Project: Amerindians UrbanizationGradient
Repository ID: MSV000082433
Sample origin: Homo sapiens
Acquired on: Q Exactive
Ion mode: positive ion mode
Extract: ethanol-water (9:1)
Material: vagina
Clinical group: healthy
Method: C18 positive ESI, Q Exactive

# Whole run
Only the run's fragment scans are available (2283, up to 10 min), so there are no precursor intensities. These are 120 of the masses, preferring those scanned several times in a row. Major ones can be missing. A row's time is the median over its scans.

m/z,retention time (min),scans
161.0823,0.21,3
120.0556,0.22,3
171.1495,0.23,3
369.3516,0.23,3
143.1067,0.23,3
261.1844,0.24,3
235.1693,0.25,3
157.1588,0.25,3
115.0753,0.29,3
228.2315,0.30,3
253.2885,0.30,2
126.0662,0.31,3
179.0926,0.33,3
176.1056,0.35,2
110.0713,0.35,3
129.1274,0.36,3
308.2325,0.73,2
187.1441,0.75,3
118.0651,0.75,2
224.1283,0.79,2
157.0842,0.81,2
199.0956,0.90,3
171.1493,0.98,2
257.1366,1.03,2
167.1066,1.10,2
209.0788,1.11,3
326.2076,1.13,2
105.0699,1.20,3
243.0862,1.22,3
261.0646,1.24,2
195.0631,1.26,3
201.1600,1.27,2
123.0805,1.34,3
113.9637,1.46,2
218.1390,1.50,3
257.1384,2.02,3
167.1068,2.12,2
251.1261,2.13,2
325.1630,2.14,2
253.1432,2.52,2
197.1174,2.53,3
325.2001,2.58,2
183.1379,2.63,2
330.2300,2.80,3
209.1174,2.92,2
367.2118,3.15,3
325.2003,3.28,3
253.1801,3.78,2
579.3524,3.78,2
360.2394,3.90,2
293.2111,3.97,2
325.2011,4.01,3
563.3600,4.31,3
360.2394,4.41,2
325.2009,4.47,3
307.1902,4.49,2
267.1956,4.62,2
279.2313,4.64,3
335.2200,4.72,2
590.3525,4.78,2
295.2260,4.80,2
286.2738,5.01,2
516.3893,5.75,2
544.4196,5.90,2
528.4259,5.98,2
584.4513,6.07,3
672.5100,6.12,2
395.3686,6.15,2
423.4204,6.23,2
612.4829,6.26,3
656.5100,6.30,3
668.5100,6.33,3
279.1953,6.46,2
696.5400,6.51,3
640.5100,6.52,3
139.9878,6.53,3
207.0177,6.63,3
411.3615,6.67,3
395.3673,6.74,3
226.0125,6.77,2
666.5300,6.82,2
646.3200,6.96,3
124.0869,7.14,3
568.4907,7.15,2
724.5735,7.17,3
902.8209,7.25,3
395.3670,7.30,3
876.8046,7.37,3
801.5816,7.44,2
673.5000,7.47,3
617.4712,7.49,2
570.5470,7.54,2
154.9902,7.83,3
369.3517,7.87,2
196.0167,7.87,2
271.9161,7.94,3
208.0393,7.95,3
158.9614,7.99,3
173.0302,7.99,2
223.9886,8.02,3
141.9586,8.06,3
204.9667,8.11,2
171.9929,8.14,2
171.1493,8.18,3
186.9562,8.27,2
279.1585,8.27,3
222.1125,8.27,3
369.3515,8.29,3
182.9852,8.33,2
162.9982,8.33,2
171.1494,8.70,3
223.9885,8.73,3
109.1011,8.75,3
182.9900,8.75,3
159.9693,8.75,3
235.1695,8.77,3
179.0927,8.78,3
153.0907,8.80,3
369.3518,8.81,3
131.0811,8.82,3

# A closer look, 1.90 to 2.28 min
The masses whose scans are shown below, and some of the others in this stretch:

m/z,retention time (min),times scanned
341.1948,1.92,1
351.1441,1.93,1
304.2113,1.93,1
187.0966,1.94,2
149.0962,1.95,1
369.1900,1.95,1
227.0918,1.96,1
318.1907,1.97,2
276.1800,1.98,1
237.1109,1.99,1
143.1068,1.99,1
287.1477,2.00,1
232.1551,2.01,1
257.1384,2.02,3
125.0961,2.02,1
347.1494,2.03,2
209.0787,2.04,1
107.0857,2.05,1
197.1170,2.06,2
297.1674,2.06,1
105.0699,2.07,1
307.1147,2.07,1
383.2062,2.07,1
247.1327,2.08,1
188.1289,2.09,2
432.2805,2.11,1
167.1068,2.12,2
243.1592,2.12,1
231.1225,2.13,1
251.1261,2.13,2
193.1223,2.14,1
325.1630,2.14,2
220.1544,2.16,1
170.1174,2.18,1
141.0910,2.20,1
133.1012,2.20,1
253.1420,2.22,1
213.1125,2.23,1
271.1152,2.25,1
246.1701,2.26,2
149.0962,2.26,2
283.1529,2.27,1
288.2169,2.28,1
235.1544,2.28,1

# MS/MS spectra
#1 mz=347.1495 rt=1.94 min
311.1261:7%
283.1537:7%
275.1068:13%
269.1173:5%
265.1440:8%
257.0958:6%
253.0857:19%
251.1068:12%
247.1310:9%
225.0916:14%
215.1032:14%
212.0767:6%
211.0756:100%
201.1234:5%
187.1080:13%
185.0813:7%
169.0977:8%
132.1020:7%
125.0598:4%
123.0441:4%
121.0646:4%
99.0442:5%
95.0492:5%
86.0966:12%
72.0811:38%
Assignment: Fragments with one fitting formula: 132.1020 C6H14NO2+, 99.0442 C5H7O2+, 95.0492 C6H7O+, 86.0966 C5H12N+, 72.0811 C4H10N+. No confident formula. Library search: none.

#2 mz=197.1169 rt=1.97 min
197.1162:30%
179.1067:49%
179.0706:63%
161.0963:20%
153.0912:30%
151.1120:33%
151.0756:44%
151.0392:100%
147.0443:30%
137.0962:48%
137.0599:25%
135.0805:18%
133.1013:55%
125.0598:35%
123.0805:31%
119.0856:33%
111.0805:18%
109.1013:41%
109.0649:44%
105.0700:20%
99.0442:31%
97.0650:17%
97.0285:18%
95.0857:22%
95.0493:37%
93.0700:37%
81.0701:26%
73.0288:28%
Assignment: Ion formula C11H17O3+; adduct and structure open. Estimated probability 1.00.
Assigned peaks: m/z 197.1162 C11H17O3+ precursor; m/z 179.1067 C11H15O2+; m/z 161.0963 C11H13O+; m/z 153.0912 C9H13O2+; m/z 151.1120 C10H15O+; m/z 151.0756 C9H11O2+; m/z 137.0962 C9H13O+; m/z 137.0599 C8H9O2+; m/z 135.0805 C9H11O+; m/z 125.0598 C7H9O2+; m/z 119.0856 C9H11+; m/z 111.0805 C7H11O+; m/z 109.1013 C8H13+; m/z 109.0649 C7H9O+; m/z 105.0700 C8H9+; m/z 99.0442 C5H7O2+; m/z 97.0650 C6H9O+; m/z 97.0285 C5H5O2+; m/z 95.0857 C7H11+; m/z 95.0493 C6H7O+; m/z 93.0700 C7H9+; m/z 81.0701 C6H9+; m/z 73.0288 C3H5O2+

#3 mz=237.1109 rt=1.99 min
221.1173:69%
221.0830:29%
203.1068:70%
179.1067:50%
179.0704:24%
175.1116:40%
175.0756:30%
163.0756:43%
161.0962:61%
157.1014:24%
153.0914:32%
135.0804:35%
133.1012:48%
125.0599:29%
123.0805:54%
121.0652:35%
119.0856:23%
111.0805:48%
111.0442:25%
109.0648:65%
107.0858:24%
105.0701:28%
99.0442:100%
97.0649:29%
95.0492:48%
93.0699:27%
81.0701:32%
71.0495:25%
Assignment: Ion formula C13H17O4+; adduct and structure open. This scan alone may not settle the call. Estimated probability 0.90.
Assigned peaks: m/z 179.1067 C11H15O2+; m/z 179.0704 C10H11O3+; m/z 175.1116 C12H15O+; m/z 175.0756 C11H11O2+; m/z 163.0756 C10H11O2+; m/z 161.0962 C11H13O+; m/z 157.1014 C12H13+; m/z 153.0914 C9H13O2+; m/z 135.0804 C9H11O+; m/z 125.0599 C7H9O2+; m/z 121.0652 C8H9O+; m/z 119.0856 C9H11+; m/z 111.0805 C7H11O+; m/z 111.0442 C6H7O2+; m/z 109.0648 C7H9O+; m/z 107.0858 C8H11+; m/z 105.0701 C8H9+; m/z 99.0442 C5H7O2+; m/z 97.0649 C6H9O+; m/z 95.0492 C6H7O+; m/z 93.0699 C7H9+; m/z 81.0701 C6H9+; m/z 71.0495 C4H7O+

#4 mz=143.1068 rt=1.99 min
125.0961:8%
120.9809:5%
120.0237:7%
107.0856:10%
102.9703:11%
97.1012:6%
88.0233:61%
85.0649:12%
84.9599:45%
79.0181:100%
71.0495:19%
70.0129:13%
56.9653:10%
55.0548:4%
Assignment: Ion C8H15O2+, likely [M+H]+ of C8H14O2; structure open. Some main peaks are unassigned, so the spectrum may be mixed.

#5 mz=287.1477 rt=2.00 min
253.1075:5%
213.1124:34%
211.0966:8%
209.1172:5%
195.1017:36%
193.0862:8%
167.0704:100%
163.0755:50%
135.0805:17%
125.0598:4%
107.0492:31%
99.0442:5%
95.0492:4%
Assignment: Ion C14H23O6+, likely [M+H]+ of C14H22O6; structure open. Estimated probability 0.85.
Assigned peaks: m/z 253.1075 C13H17O5+; m/z 213.1124 C11H17O4+; m/z 211.0966 C11H15O4+; m/z 209.1172 C12H17O3+; m/z 195.1017 C11H15O3+; m/z 193.0862 C11H13O3+; m/z 167.0704 C9H11O3+; m/z 135.0805 C9H11O+; m/z 125.0598 C7H9O2+; m/z 107.0492 C7H7O+; m/z 99.0442 C5H7O2+; m/z 95.0492 C6H7O+
Possible structures for C14H22O6 [M+H]+ (probability): COc1cc(CCCO)cc(OC)c1OC(CO)CO 14%; something else 86%

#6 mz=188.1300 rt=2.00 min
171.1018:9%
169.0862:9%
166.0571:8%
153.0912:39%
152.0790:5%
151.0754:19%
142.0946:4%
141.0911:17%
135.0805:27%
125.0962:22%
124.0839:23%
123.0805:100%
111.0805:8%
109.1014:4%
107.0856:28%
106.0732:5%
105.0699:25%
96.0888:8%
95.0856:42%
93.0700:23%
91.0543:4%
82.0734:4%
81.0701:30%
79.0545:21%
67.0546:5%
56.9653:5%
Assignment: Fragments with one fitting formula: 171.1018 C9H15O3+, 141.0911 C8H13O2+, 111.0805 C7H11O+, 95.0856 C7H11+, 81.0701 C6H9+. No confident formula. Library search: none.

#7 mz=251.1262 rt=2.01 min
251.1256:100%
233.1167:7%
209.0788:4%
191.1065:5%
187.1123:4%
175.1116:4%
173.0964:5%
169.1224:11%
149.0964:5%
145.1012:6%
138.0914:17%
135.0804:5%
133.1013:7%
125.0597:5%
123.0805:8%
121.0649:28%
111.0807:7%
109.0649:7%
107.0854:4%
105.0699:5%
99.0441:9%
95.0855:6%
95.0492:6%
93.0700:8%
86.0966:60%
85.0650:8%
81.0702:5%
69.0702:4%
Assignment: Precursor loses H2O to 233.1167. Fragments with one fitting formula: 149.0964 C10H13O+, 145.1012 C11H13+, 125.0597 C7H9O2+, 121.0649 C8H9O+, 111.0807 C7H11O+, 109.0649 C7H9O+, 107.0854 C8H11+, 105.0699 C8H9+, 99.0441 C5H7O2+, 95.0855 C7H11+, 95.0492 C6H7O+, 93.0700 C7H9+, 86.0966 C5H12N+, 85.0650 C5H9O+, 81.0702 C6H9+, 69.0702 C5H9+. Often a marker: 86.0966 (leucine or isoleucine immonium); isomers are possible. No confident formula. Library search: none.

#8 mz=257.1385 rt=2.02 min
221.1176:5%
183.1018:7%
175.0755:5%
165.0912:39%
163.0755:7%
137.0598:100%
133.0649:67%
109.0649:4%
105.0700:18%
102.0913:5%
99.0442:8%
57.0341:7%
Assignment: [M+H]+ of C13H20O5; best candidate, uncertain: 2-[4-(3-Hydroxypropyl)-2-methoxyphenoxy]-1,3-propanediol, COc1cc(CCCO)ccc1OC(CO)CO. Estimated probability 0.63.
Assigned peaks: m/z 221.1176 C13H17O3+; m/z 183.1018 C10H15O3+; m/z 175.0755 C11H11O2+; m/z 165.0912 C10H13O2+; m/z 163.0755 C10H11O2+; m/z 137.0598 C8H9O2+; m/z 133.0649 C9H9O+; m/z 109.0649 C7H9O+; m/z 105.0700 C8H9+; m/z 99.0442 C5H7O2+; m/z 57.0341 C3H5O+
Possible structures for C13H20O5 [M+H]+ (probability): 2-[4-(3-Hydroxypropyl)-2-methoxyphenoxy]-1,3-propanediol, COc1cc(CCCO)ccc1OC(CO)CO 63%; something else 37%

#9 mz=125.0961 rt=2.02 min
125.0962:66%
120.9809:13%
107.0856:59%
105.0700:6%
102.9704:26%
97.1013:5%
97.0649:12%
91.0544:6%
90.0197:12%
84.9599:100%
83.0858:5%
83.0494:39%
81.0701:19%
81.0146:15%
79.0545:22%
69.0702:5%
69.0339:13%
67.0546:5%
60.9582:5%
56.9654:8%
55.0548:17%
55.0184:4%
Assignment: Comes out with scan 4, and the two masses fit one molecule, C8H14O2, as [M+H]+ there and [M+H-H2O]+ here. So this ion is probably C8H13O+.
Assigned peaks: m/z 107.0856 C8H11+; m/z 97.1013 C7H13+; m/z 97.0649 C6H9O+; m/z 91.0544 C7H7+; m/z 83.0858 C6H11+; m/z 83.0494 C5H7O+; m/z 81.0701 C6H9+; m/z 79.0545 C6H7+; m/z 69.0702 C5H9+; m/z 69.0339 C4H5O+; m/z 67.0546 C5H7+; m/z 55.0548 C4H7+; m/z 55.0184 C3H3O+

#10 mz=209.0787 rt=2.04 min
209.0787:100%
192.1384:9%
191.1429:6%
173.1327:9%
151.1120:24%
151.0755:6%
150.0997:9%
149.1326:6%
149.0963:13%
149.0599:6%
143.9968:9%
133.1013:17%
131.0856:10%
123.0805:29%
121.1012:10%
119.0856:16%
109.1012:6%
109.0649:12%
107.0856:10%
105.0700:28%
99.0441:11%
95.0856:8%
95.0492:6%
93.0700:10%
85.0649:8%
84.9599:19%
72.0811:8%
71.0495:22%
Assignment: Tentative composition C9H14NaO4+. Estimated probability 0.56.
Assigned peaks: m/z 209.0787 C9H14NaO4+ precursor; m/z 151.0755 C9H11O2+; m/z 149.0599 C9H9O2+; m/z 109.0649 C7H9O+; m/z 107.0856 C8H11+; m/z 105.0700 C8H9+; m/z 99.0441 C5H7O2+; m/z 95.0856 C7H11+; m/z 95.0492 C6H7O+; m/z 93.0700 C7H9+; m/z 85.0649 C5H9O+; m/z 71.0495 C4H7O+

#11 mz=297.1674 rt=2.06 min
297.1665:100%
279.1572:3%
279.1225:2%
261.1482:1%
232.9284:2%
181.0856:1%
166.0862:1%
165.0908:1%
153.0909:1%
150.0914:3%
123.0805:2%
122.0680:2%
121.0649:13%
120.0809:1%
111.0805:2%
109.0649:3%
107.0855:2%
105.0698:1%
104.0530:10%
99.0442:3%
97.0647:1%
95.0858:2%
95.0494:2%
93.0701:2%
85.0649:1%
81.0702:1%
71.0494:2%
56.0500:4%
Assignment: Likely inorganic or metal-containing ion. This scan alone may not settle the call. Estimated probability 0.78.

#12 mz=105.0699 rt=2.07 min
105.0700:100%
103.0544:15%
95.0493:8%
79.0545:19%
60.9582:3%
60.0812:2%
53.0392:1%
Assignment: Ion formula C8H9+; adduct and structure open.

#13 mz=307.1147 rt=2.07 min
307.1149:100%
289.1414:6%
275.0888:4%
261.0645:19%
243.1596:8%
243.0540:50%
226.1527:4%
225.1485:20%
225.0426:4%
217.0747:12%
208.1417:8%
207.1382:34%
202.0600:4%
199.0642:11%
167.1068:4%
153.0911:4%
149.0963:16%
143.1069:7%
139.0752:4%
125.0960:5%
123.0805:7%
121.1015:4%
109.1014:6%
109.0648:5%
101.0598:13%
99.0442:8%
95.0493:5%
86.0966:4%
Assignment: Tentative composition C14H20NaO6+. This ion alone may not settle the call.

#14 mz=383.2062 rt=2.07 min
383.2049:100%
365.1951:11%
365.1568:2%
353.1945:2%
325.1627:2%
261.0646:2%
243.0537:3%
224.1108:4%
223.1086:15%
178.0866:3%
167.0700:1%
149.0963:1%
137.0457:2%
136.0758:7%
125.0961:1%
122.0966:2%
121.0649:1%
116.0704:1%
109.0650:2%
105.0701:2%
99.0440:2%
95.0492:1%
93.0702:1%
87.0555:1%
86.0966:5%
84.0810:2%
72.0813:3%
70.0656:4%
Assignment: Precursor loses H2O to 365.1951. Fragments with one fitting formula: 149.0963 C10H13O+, 136.0758 C8H10NO+, 122.0966 C8H12N+, 121.0649 C8H9O+, 116.0704 C5H10NO2+, 109.0650 C7H9O+, 105.0701 C8H9+, 95.0492 C6H7O+, 93.0702 C7H9+, 87.0555 C3H7N2O+, 86.0966 C5H12N+, 84.0810 C5H10N+, 72.0813 C4H10N+, 70.0656 C4H8N+. Often a marker: 136.0758 (tyrosine immonium), 86.0966 (leucine or isoleucine immonium), 70.0656 (proline immonium); isomers are possible. Formula candidates: C14H32N4O6P+, score 0.11. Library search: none.

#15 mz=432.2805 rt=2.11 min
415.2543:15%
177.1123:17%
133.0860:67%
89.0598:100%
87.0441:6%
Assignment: [M+NH4]+ of C18H38O10, probably Nonaethylene glycol, OCCOCCOCCOCCOCCOCCOCCOCCOCCO. Estimated probability 0.88.
Assigned peaks: m/z 415.2543 C18H39O10+; m/z 177.1123 C8H17O4+; m/z 89.0598 C4H9O2+; m/z 87.0441 C4H7O2+
Possible structures for C18H38O10 [M+NH4]+ (probability): Nonaethylene glycol, OCCOCCOCCOCCOCCOCCOCCOCCOCCO 88%; something else 12%

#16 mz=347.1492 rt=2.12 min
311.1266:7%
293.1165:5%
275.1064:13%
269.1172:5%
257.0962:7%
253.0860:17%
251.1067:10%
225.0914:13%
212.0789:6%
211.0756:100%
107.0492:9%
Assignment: Tentatively Oc1ccc2cc1-c1cc(ccc1O)CC(O)C(O)CC(O)C(O)C2 or a related isomer (C19H22O6, [M+H]+). Estimated probability 0.50.
Assigned peaks: m/z 311.1266 C19H19O4+; m/z 293.1165 C19H17O3+; m/z 275.1064 C19H15O2+; m/z 269.1172 C17H17O3+; m/z 257.0962 C19H13O+; m/z 253.0860 C16H13O3+; m/z 251.1067 C17H15O2+; m/z 225.0914 C15H13O2+; m/z 211.0756 C14H11O2+; m/z 107.0492 C7H7O+
Possible structures for C19H22O6 [M+H]+ (probability): Oc1ccc2cc1-c1cc(ccc1O)CC(O)C(O)CC(O)C(O)C2 35%; Oc1ccc2cc1-c1cc(ccc1O)CC(O)C(O)C(O)CC(O)C2 11%; something else 54%

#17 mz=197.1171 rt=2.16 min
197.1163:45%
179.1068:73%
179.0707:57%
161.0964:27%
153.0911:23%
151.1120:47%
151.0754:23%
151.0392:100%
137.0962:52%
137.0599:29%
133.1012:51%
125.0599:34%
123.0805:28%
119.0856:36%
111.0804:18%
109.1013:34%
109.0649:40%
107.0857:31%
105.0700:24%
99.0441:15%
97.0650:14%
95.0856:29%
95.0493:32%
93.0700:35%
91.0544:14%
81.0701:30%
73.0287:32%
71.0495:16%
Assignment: Ion formula C11H17O3+; adduct and structure open. Estimated probability 1.00.
Assigned peaks: m/z 197.1163 C11H17O3+ precursor; m/z 179.1068 C11H15O2+; m/z 161.0964 C11H13O+; m/z 153.0911 C9H13O2+; m/z 151.1120 C10H15O+; m/z 151.0754 C9H11O2+; m/z 137.0962 C9H13O+; m/z 137.0599 C8H9O2+; m/z 125.0599 C7H9O2+; m/z 119.0856 C9H11+; m/z 111.0804 C7H11O+; m/z 109.1013 C8H13+; m/z 109.0649 C7H9O+; m/z 107.0857 C8H11+; m/z 105.0700 C8H9+; m/z 99.0441 C5H7O2+; m/z 97.0650 C6H9O+; m/z 95.0856 C7H11+; m/z 95.0493 C6H7O+; m/z 93.0700 C7H9+; m/z 91.0544 C7H7+; m/z 81.0701 C6H9+; m/z 73.0287 C3H5O2+; m/z 71.0495 C4H7O+

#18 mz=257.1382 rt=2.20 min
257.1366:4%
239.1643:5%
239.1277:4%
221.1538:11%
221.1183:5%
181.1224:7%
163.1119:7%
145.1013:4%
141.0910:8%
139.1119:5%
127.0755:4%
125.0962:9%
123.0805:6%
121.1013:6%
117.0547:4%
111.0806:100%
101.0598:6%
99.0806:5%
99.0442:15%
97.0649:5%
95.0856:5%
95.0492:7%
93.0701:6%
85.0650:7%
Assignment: Ion C13H21O5+, likely [M+H]+ of C13H20O5; structure open. This scan alone may not settle the call. Estimated probability 0.74.
Assigned peaks: m/z 257.1366 C13H21O5+ precursor; m/z 239.1277 C13H19O4+; m/z 221.1183 C13H17O3+; m/z 181.1224 C11H17O2+; m/z 163.1119 C11H15O+; m/z 145.1013 C11H13+; m/z 141.0910 C8H13O2+; m/z 139.1119 C9H15O+; m/z 127.0755 C7H11O2+; m/z 117.0547 C5H9O3+; m/z 111.0806 C7H11O+; m/z 101.0598 C5H9O2+; m/z 99.0806 C6H11O+; m/z 99.0442 C5H7O2+; m/z 97.0649 C6H9O+; m/z 95.0856 C7H11+; m/z 95.0492 C6H7O+; m/z 93.0701 C7H9+; m/z 85.0650 C5H9O+
Possible structures for C13H20O5 [M+H]+ (probability): 2-[4-(3-Hydroxypropyl)-2-methoxyphenoxy]-1,3-propanediol, COc1cc(CCCO)ccc1OC(CO)CO 18%; something else 82%

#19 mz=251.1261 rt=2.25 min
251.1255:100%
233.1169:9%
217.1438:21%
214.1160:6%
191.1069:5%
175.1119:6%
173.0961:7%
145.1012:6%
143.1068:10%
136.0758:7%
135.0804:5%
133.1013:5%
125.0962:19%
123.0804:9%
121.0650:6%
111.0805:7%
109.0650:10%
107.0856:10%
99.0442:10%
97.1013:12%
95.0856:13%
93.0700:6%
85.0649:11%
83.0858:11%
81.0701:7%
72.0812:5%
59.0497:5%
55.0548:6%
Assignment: Precursor loses H2O to 233.1169. Fragments with one fitting formula: 145.1012 C11H13+, 143.1068 C8H15O2+, 121.0650 C8H9O+, 111.0805 C7H11O+, 109.0650 C7H9O+, 107.0856 C8H11+, 99.0442 C5H7O2+, 97.1013 C7H13+, 95.0856 C7H11+, 93.0700 C7H9+, 85.0649 C5H9O+, 83.0858 C6H11+, 81.0701 C6H9+, 72.0812 C4H10N+, 59.0497 C3H7O+, 55.0548 C4H7+. No confident formula. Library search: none.

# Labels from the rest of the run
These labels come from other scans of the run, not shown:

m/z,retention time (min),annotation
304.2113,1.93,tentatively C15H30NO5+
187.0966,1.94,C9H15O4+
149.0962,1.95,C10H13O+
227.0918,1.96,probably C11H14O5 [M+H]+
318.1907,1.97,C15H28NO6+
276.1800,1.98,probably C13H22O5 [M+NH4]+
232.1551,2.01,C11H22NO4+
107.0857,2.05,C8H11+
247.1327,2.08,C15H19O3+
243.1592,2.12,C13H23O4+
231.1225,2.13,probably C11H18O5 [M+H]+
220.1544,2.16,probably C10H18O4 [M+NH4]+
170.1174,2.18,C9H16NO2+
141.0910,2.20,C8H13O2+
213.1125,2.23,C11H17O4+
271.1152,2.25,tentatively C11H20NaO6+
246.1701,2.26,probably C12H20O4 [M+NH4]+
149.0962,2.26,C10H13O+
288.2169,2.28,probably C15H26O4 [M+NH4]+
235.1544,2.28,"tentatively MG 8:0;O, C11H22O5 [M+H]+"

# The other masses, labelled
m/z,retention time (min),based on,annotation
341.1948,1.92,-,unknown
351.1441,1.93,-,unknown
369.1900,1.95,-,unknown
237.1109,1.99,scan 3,probably C13H17O4+
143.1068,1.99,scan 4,probably C8H14O2 [M+H]+ (the spectrum may be mixed)
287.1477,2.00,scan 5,probably C14H22O6 [M+H]+
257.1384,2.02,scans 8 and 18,"tentatively 2-[4-(3-Hydroxypropyl)-2-methoxyphenoxy]-1,3-propanediol, C13H20O5 [M+H]+"
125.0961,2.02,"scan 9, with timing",probably [M+H-H2O]+ of the molecule that gives 143.1068 (C8H14O2)
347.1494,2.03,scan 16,"tentatively Oc1ccc2cc1-c1cc(ccc1O)CC(O)C(O)CC(O)C(O)C2 or an isomer, C19H22O6 [M+H]+"
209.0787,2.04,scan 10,tentatively C9H14NaO4+
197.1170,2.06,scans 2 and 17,C11H17O3+
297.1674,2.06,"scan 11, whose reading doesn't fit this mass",unknown
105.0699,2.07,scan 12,probably C8H9+
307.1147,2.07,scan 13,tentatively C14H20NaO6+
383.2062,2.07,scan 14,unknown
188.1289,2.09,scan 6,unknown
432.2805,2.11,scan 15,"likely Nonaethylene glycol, C18H38O10 [M+NH4]+, usually a lab contaminant"
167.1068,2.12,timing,probably [M+H-2H2O]+ of the molecule that gives 220.1544 (C10H18O4)
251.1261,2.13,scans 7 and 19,unknown
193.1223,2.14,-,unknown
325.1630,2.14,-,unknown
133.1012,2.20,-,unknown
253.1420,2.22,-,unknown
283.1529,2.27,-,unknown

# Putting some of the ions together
- At 1.99 min, 2 masses probably come from one molecule, C8H14O2: 143.1068 [M+H]+ and 125.0961 [M+H-H2O]+.
- At 2.16 min, 2 masses probably come from one molecule, C10H18O4: 220.1544 [M+NH4]+ and 167.1068 [M+H-2H2O]+.